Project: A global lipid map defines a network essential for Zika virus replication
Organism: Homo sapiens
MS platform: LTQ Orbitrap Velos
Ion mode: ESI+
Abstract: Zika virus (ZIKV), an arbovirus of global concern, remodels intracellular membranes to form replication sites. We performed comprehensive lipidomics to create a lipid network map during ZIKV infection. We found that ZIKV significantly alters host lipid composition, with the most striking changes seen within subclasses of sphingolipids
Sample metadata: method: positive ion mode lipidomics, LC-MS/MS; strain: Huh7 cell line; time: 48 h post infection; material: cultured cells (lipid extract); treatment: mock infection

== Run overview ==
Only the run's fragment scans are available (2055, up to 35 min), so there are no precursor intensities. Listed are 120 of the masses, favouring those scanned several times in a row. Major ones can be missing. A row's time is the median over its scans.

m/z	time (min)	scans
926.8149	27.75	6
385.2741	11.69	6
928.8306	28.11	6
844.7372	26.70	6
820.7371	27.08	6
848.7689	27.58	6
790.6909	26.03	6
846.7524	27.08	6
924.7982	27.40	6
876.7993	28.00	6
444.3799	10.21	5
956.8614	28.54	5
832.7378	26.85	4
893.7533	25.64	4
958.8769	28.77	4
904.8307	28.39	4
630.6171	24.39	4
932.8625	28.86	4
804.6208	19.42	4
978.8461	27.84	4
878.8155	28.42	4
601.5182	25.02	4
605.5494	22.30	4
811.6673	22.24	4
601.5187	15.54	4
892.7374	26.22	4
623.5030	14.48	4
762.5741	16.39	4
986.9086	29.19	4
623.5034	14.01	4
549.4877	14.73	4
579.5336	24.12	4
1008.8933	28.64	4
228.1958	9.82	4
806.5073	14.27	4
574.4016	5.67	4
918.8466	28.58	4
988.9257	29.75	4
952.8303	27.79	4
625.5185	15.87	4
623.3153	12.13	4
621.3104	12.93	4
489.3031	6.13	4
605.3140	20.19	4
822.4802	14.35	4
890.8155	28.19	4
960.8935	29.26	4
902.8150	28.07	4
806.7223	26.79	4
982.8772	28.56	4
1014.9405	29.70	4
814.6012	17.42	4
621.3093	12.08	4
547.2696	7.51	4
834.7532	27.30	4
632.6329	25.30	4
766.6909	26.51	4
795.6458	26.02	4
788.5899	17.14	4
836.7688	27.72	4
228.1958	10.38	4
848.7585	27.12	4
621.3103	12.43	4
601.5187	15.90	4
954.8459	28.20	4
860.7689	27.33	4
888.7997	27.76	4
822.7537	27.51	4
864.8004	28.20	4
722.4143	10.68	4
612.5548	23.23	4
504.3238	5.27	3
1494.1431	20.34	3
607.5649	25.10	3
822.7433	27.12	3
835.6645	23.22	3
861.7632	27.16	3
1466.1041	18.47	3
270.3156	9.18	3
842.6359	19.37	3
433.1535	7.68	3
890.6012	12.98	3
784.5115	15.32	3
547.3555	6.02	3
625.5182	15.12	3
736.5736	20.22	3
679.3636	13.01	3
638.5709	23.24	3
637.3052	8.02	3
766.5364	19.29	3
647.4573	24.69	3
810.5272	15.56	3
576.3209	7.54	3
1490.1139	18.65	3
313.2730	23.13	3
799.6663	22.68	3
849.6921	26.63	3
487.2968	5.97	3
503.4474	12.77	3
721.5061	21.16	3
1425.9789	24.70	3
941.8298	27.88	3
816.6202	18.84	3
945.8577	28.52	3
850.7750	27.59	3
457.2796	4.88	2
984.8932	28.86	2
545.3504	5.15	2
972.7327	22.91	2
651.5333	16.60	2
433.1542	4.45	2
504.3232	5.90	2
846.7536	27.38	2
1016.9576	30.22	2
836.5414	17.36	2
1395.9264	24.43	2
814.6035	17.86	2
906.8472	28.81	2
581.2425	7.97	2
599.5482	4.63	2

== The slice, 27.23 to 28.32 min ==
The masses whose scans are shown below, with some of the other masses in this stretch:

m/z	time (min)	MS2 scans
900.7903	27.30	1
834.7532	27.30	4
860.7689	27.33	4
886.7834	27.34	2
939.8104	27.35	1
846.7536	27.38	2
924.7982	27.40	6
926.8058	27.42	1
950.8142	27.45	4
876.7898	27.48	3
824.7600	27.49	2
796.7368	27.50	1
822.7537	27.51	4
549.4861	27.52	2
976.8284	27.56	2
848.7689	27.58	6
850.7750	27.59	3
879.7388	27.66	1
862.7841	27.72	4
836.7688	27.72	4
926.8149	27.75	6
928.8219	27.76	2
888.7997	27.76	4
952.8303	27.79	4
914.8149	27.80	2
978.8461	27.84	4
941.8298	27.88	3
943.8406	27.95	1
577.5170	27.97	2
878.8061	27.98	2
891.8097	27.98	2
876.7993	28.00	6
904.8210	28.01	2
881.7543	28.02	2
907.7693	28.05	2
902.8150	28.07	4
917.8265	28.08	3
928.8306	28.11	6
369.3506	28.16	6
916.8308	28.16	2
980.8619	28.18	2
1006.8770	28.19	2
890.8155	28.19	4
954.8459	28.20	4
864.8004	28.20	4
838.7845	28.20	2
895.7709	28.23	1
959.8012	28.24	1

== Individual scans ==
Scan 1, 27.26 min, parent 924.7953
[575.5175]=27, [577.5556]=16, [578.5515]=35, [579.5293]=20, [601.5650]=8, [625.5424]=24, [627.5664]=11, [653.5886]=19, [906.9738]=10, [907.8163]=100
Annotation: The ion is C59H106NO6+. A better scan would help confirm this.

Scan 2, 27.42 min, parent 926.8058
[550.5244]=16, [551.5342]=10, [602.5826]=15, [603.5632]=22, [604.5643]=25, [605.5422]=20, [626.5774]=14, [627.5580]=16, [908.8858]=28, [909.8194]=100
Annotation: Ion formula probably C59H106NO6+. The selected precursor is its M+2 isotope peak.

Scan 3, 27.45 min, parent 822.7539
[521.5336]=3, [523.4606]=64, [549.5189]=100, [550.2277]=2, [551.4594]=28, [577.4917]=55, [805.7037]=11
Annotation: The ion is C51H100NO6+. A better scan would help confirm this.

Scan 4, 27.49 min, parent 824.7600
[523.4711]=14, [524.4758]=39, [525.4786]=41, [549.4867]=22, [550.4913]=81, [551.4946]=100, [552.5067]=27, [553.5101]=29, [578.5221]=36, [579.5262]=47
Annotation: The ion is C51H100NO6+. The selected precursor is its M+2 isotope peak.

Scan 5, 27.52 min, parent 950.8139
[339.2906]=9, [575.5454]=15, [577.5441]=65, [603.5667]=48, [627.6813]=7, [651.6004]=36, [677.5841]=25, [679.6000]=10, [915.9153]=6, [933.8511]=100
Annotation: Ion formula probably C61H108NO6+.

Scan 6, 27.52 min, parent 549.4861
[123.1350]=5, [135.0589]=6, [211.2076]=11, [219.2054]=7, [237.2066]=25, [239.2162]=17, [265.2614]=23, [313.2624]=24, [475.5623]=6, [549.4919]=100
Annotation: No annotation.

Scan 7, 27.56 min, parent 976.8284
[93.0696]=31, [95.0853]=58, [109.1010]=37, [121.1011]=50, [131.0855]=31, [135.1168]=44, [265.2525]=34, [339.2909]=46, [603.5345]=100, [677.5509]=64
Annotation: The ion is C63H110NO6+.
Peak assignments: m/z 677.5509 C45H73O4+; m/z 603.5345 C39H71O4+; m/z 339.2909 C24H37N+•; m/z 265.2525 C18H33O+; m/z 135.1168 C10H15+; m/z 131.0855 C10H11+; m/z 121.1011 C9H13+; m/z 109.1010 C8H13+; m/z 95.0853 C7H11+; m/z 93.0696 C7H9+

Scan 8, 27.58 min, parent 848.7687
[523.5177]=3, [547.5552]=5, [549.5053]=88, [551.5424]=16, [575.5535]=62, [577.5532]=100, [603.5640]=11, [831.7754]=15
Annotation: Ion formula probably C53H102NO6+.

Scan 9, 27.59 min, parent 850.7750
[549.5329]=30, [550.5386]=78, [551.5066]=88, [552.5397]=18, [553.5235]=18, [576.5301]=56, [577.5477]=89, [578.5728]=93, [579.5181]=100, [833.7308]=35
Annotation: The ion is C53H102NO6+. The selected precursor is its M+2 isotope peak.

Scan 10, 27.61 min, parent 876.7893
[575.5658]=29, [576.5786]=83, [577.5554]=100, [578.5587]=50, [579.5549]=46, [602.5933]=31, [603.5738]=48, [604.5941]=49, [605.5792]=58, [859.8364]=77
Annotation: The ion is C55H104NO6+. The selected precursor is its M+2 isotope peak.

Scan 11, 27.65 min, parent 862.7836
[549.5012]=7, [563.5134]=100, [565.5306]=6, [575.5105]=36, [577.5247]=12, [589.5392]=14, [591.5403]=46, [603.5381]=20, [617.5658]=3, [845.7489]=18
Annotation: The ion is C54H104NO6+.

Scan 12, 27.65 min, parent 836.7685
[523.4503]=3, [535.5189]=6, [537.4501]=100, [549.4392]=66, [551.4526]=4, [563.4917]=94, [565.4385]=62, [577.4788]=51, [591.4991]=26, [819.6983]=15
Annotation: Ion formula probably C52H102NO6+. Much of the strong signal is not assigned to this ion.

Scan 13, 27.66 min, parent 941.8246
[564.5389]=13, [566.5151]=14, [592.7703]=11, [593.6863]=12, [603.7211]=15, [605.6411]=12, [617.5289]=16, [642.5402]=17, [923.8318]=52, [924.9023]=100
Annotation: Ion formula probably C59H109N2O6+. This ion alone may not settle the call.

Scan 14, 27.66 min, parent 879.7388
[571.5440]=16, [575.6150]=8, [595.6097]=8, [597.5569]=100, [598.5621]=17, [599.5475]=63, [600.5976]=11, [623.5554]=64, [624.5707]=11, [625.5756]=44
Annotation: C55H100NaO6+; most likely C55H100O6 as [M+Na]+. No structure assigned. A better scan would help confirm this.
Peak assignments: m/z 625.5756 C39H77O5+; m/z 597.5569 C39H74NaO2+; m/z 575.6150 C40H79O+

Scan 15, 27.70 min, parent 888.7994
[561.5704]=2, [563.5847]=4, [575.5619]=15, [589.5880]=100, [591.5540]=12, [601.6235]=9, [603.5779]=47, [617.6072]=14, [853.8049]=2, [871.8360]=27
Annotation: The ion is C56H106NO6+. A better scan would help confirm this.

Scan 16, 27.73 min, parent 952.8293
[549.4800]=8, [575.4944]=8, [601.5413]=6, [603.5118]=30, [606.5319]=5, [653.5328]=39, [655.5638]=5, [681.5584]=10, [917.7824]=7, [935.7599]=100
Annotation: The ion is C61H110NO6+. A better scan would help confirm this. Much of the strong signal is not assigned to this ion.

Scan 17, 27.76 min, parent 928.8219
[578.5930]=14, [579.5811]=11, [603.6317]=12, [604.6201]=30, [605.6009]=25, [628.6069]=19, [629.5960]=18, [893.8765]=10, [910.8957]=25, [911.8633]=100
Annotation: Ion formula probably C59H108NO6+. The selected precursor is its M+2 isotope peak.

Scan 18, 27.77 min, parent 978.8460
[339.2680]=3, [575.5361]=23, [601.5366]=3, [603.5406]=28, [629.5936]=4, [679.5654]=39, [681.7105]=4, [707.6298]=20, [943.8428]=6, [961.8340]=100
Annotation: The ion is C63H112NO6+.

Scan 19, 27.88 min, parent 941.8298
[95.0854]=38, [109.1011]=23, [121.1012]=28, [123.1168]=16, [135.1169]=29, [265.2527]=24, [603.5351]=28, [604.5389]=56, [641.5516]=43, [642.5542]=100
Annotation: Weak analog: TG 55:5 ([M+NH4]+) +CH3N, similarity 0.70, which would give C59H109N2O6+. By mass alone: 135.1169 C10H15+, 123.1168 C9H15+, 121.1012 C9H13+, 109.1011 C8H13+, 95.0854 C7H11+.

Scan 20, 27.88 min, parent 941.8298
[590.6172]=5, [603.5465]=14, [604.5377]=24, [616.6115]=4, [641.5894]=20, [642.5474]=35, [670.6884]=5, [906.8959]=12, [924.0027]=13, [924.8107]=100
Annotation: Ion formula probably C59H109N2O6+. This ion alone may not settle the call.

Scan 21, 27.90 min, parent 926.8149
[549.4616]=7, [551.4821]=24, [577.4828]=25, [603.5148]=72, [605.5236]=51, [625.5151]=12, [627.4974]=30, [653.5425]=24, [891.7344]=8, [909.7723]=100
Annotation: Ion formula probably C59H108NO6+.

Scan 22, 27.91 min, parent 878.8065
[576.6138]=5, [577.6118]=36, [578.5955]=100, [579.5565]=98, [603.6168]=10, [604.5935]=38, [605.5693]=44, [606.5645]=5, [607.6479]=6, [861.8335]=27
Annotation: Ion formula probably C55H106NO6+. The selected precursor is its M+2 isotope peak.

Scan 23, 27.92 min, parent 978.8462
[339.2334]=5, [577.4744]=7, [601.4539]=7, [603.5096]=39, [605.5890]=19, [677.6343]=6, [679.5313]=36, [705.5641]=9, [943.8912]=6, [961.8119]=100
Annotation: Ion formula probably C63H112NO6+. A better scan would help confirm this.

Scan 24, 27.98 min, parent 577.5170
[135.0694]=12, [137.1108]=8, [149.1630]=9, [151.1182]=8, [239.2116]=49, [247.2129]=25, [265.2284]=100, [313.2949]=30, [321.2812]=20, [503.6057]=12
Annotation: The ion is C37H69O4+. A better scan would help confirm this.

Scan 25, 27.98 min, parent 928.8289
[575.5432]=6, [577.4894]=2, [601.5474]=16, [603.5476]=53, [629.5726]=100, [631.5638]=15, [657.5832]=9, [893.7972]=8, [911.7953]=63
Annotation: The ion is C59H110NO6+. A better scan would help confirm this.

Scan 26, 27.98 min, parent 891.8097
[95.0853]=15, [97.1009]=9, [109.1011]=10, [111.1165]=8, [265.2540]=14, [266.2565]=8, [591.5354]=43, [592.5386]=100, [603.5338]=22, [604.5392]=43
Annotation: By mass alone: 111.1165 C8H15+, 109.1011 C8H13+, 97.1009 C7H13+, 95.0853 C7H11+.

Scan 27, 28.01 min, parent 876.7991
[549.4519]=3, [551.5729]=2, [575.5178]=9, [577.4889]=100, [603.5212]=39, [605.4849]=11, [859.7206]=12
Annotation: The ion is C55H106NO6+. A better scan would help confirm this. Much of the strong signal is not assigned to this ion.

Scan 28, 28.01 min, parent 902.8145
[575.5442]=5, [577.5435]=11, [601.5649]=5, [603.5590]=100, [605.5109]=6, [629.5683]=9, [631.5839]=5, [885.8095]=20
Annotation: Ion formula probably C57H108NO6+.
Peak assignments: m/z 603.5590 C39H73NO3+•

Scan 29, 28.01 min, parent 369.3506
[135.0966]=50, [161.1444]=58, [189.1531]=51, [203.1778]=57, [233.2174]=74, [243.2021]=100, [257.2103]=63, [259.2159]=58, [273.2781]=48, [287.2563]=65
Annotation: The ion is C27H45+. A better scan would help confirm this. Much of the strong signal is not assigned to this ion.

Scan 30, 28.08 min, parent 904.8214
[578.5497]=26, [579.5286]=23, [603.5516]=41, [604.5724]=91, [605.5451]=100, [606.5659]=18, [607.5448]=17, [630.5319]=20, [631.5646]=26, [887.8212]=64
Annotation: Ion formula probably C57H108NO6+. The selected precursor is its M+2 isotope peak.

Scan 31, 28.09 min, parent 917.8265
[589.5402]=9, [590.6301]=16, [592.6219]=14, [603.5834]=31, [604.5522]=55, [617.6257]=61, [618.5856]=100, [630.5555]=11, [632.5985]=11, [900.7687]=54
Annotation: Ion formula probably C57H109N2O6+. This ion alone may not settle the call.

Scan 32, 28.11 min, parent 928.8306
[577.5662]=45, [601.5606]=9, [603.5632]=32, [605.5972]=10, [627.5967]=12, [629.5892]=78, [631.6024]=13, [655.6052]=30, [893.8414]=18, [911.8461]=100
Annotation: Ion formula probably C59H110NO6+.

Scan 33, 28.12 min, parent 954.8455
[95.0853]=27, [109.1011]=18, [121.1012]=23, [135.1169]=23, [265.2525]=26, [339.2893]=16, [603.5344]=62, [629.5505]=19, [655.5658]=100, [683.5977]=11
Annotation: Lipid: TG 58:5 (C61H108O6, [M+NH4]+).
Peak assignments: m/z 683.5977 C45H79O4+; m/z 655.5658 C43H75O4+; m/z 629.5505 C41H73O4+; m/z 603.5344 C39H71O4+; m/z 339.2893 C21H39O3+; m/z 265.2525 C18H33O+; m/z 135.1169 C10H15+; m/z 121.1012 C9H13+; m/z 109.1011 C8H13+; m/z 95.0853 C7H11+

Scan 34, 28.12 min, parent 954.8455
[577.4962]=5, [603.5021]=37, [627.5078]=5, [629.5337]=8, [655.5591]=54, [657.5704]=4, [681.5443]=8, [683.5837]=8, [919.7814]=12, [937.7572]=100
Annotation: The ion is C61H112NO6+. Much of the strong signal is not assigned to this ion.

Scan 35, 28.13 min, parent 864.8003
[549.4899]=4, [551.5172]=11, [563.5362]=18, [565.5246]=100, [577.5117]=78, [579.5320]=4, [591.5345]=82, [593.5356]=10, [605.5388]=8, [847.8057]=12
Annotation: The ion is C54H106NO6+. A better scan would help confirm this.

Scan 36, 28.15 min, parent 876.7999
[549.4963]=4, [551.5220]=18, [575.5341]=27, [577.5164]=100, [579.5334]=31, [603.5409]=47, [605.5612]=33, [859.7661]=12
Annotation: The ion is C55H106NO6+.

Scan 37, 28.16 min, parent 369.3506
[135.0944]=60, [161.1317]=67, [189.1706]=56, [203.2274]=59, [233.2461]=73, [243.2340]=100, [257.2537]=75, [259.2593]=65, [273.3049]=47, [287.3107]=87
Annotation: The ion is C27H45+. A better scan would help confirm this. Much of the strong signal is not assigned to this ion.

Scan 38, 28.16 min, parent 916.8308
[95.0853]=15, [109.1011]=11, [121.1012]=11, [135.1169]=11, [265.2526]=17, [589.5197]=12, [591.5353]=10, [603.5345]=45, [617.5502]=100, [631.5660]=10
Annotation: Lipid: TG 55:3 (C58H106O6, [M+NH4]+).
Peak assignments: m/z 631.5660 C41H75O4+; m/z 617.5502 C40H73O4+; m/z 603.5345 C39H71O4+; m/z 591.5353 C38H71O4+; m/z 589.5197 C38H69O4+; m/z 265.2526 C18H33O+; m/z 135.1169 C10H15+; m/z 121.1012 C9H13+; m/z 109.1011 C8H13+; m/z 95.0853 C7H11+

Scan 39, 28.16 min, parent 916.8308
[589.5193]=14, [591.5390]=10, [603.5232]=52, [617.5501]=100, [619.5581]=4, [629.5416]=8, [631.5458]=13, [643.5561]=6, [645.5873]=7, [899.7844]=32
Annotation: The ion is C58H110NO6+. Class: Glycerolipids. A better scan would help confirm this.
Peak assignments: m/z 617.5501 C40H73O4+; m/z 603.5232 C38H69NO4+•; m/z 589.5193 C38H69O4+

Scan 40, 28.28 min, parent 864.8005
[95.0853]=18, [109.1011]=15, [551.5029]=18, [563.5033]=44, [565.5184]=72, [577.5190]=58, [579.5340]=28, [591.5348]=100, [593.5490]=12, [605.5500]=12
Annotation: [M+NH4]+ of TG 51:1, C54H102O6 (rule-based lipid annotation).
Peak assignments: m/z 605.5500 C39H73O4+; m/z 593.5490 C38H73O4+; m/z 591.5348 C38H71O4+; m/z 579.5340 C37H71O4+; m/z 577.5190 C37H69O4+; m/z 565.5184 C36H69O4+; m/z 563.5033 C36H67O4+; m/z 551.5029 C35H67O4+; m/z 109.1011 C8H13+; m/z 95.0853 C7H11+

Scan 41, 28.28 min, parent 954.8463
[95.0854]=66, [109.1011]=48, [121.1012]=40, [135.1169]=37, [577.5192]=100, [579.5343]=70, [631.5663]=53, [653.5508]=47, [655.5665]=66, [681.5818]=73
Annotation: The ion is C61H112NO6+.
Peak assignments: m/z 681.5818 C45H77O4+; m/z 655.5665 C43H75O4+; m/z 653.5508 C43H73O4+; m/z 631.5663 C41H75O4+; m/z 579.5343 C37H71O4+; m/z 577.5192 C37H69O4+; m/z 135.1169 C10H15+; m/z 121.1012 C9H13+; m/z 109.1011 C8H13+; m/z 95.0854 C7H11+

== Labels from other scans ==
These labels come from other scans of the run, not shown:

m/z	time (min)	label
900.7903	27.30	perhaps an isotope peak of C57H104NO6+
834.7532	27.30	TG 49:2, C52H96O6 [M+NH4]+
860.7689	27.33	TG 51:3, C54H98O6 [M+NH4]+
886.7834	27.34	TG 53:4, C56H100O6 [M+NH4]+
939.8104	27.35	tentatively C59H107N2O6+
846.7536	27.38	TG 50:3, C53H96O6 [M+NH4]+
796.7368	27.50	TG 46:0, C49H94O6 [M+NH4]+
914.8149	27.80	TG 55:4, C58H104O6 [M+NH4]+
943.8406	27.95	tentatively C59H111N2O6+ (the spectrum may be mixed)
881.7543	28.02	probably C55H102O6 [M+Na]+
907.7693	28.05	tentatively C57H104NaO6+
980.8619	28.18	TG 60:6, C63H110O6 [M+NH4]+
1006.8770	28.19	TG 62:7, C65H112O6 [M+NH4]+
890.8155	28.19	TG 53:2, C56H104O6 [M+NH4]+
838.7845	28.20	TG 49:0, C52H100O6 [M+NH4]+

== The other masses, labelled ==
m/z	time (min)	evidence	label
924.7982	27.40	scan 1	probably C59H106NO6+
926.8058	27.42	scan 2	perhaps an isotope peak of C59H106NO6+
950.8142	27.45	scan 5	tentatively C61H108NO6+
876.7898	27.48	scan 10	perhaps an isotope peak of C55H104NO6+
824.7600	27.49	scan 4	perhaps an isotope peak of C51H100NO6+
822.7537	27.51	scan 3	probably C51H100NO6+
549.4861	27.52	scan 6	unlabelled
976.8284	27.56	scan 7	C63H110NO6+
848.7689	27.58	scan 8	tentatively C53H102NO6+
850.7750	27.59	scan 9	perhaps an isotope peak of C53H102NO6+
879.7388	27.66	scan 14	probably C55H100O6 [M+Na]+
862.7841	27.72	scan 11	probably C54H104NO6+
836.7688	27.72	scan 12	tentatively C52H102NO6+ (the spectrum may be mixed)
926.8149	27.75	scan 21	tentatively C59H108NO6+
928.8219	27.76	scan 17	perhaps an isotope peak of C59H108NO6+
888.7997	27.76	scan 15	probably C56H106NO6+
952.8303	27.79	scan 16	probably C61H110NO6+ (the spectrum may be mixed)
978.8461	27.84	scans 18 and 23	probably C63H112NO6+
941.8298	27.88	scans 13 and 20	tentatively C59H109N2O6+
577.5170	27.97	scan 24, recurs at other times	probably C37H69O4+ (perhaps background, or a peak's tail)
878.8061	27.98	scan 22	perhaps an isotope peak of C55H106NO6+
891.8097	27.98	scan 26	unlabelled
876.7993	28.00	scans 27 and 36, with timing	probably [M+NH4]+ of the molecule that gives 881.7543 (C55H102O6)
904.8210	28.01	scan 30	perhaps an isotope peak of C57H108NO6+
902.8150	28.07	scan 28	tentatively C57H108NO6+
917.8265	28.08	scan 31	tentatively C57H109N2O6+
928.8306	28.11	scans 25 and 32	probably C59H110NO6+
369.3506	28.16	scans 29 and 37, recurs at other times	probably C27H45+ (the spectrum may be mixed) (perhaps background, or a peak's tail)
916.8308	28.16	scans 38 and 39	TG 55:3, C58H106O6 [M+NH4]+
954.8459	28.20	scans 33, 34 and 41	TG 58:5, C61H108O6 [M+NH4]+
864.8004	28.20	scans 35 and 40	TG 51:1, C54H102O6 [M+NH4]+
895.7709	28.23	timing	probably [M+Na]+ of the molecule that gives 890.8155 (TG 53:2)
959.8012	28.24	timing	probably [M+Na]+ of the molecule that gives 954.8459 (TG 58:5)

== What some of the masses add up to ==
- At 28.02 min, 2 masses probably come from one molecule, C55H102O6: 881.7543 [M+Na]+ and 876.7993 [M+NH4]+.
- At 28.19 min, 2 masses probably come from one molecule, TG 53:2 (C56H104O6): 890.8155 [M+NH4]+ and 895.7709 [M+Na]+.
- At 28.20 min, 2 masses probably come from one molecule, TG 58:5 (C61H108O6): 954.8459 [M+NH4]+ and 959.8012 [M+Na]+.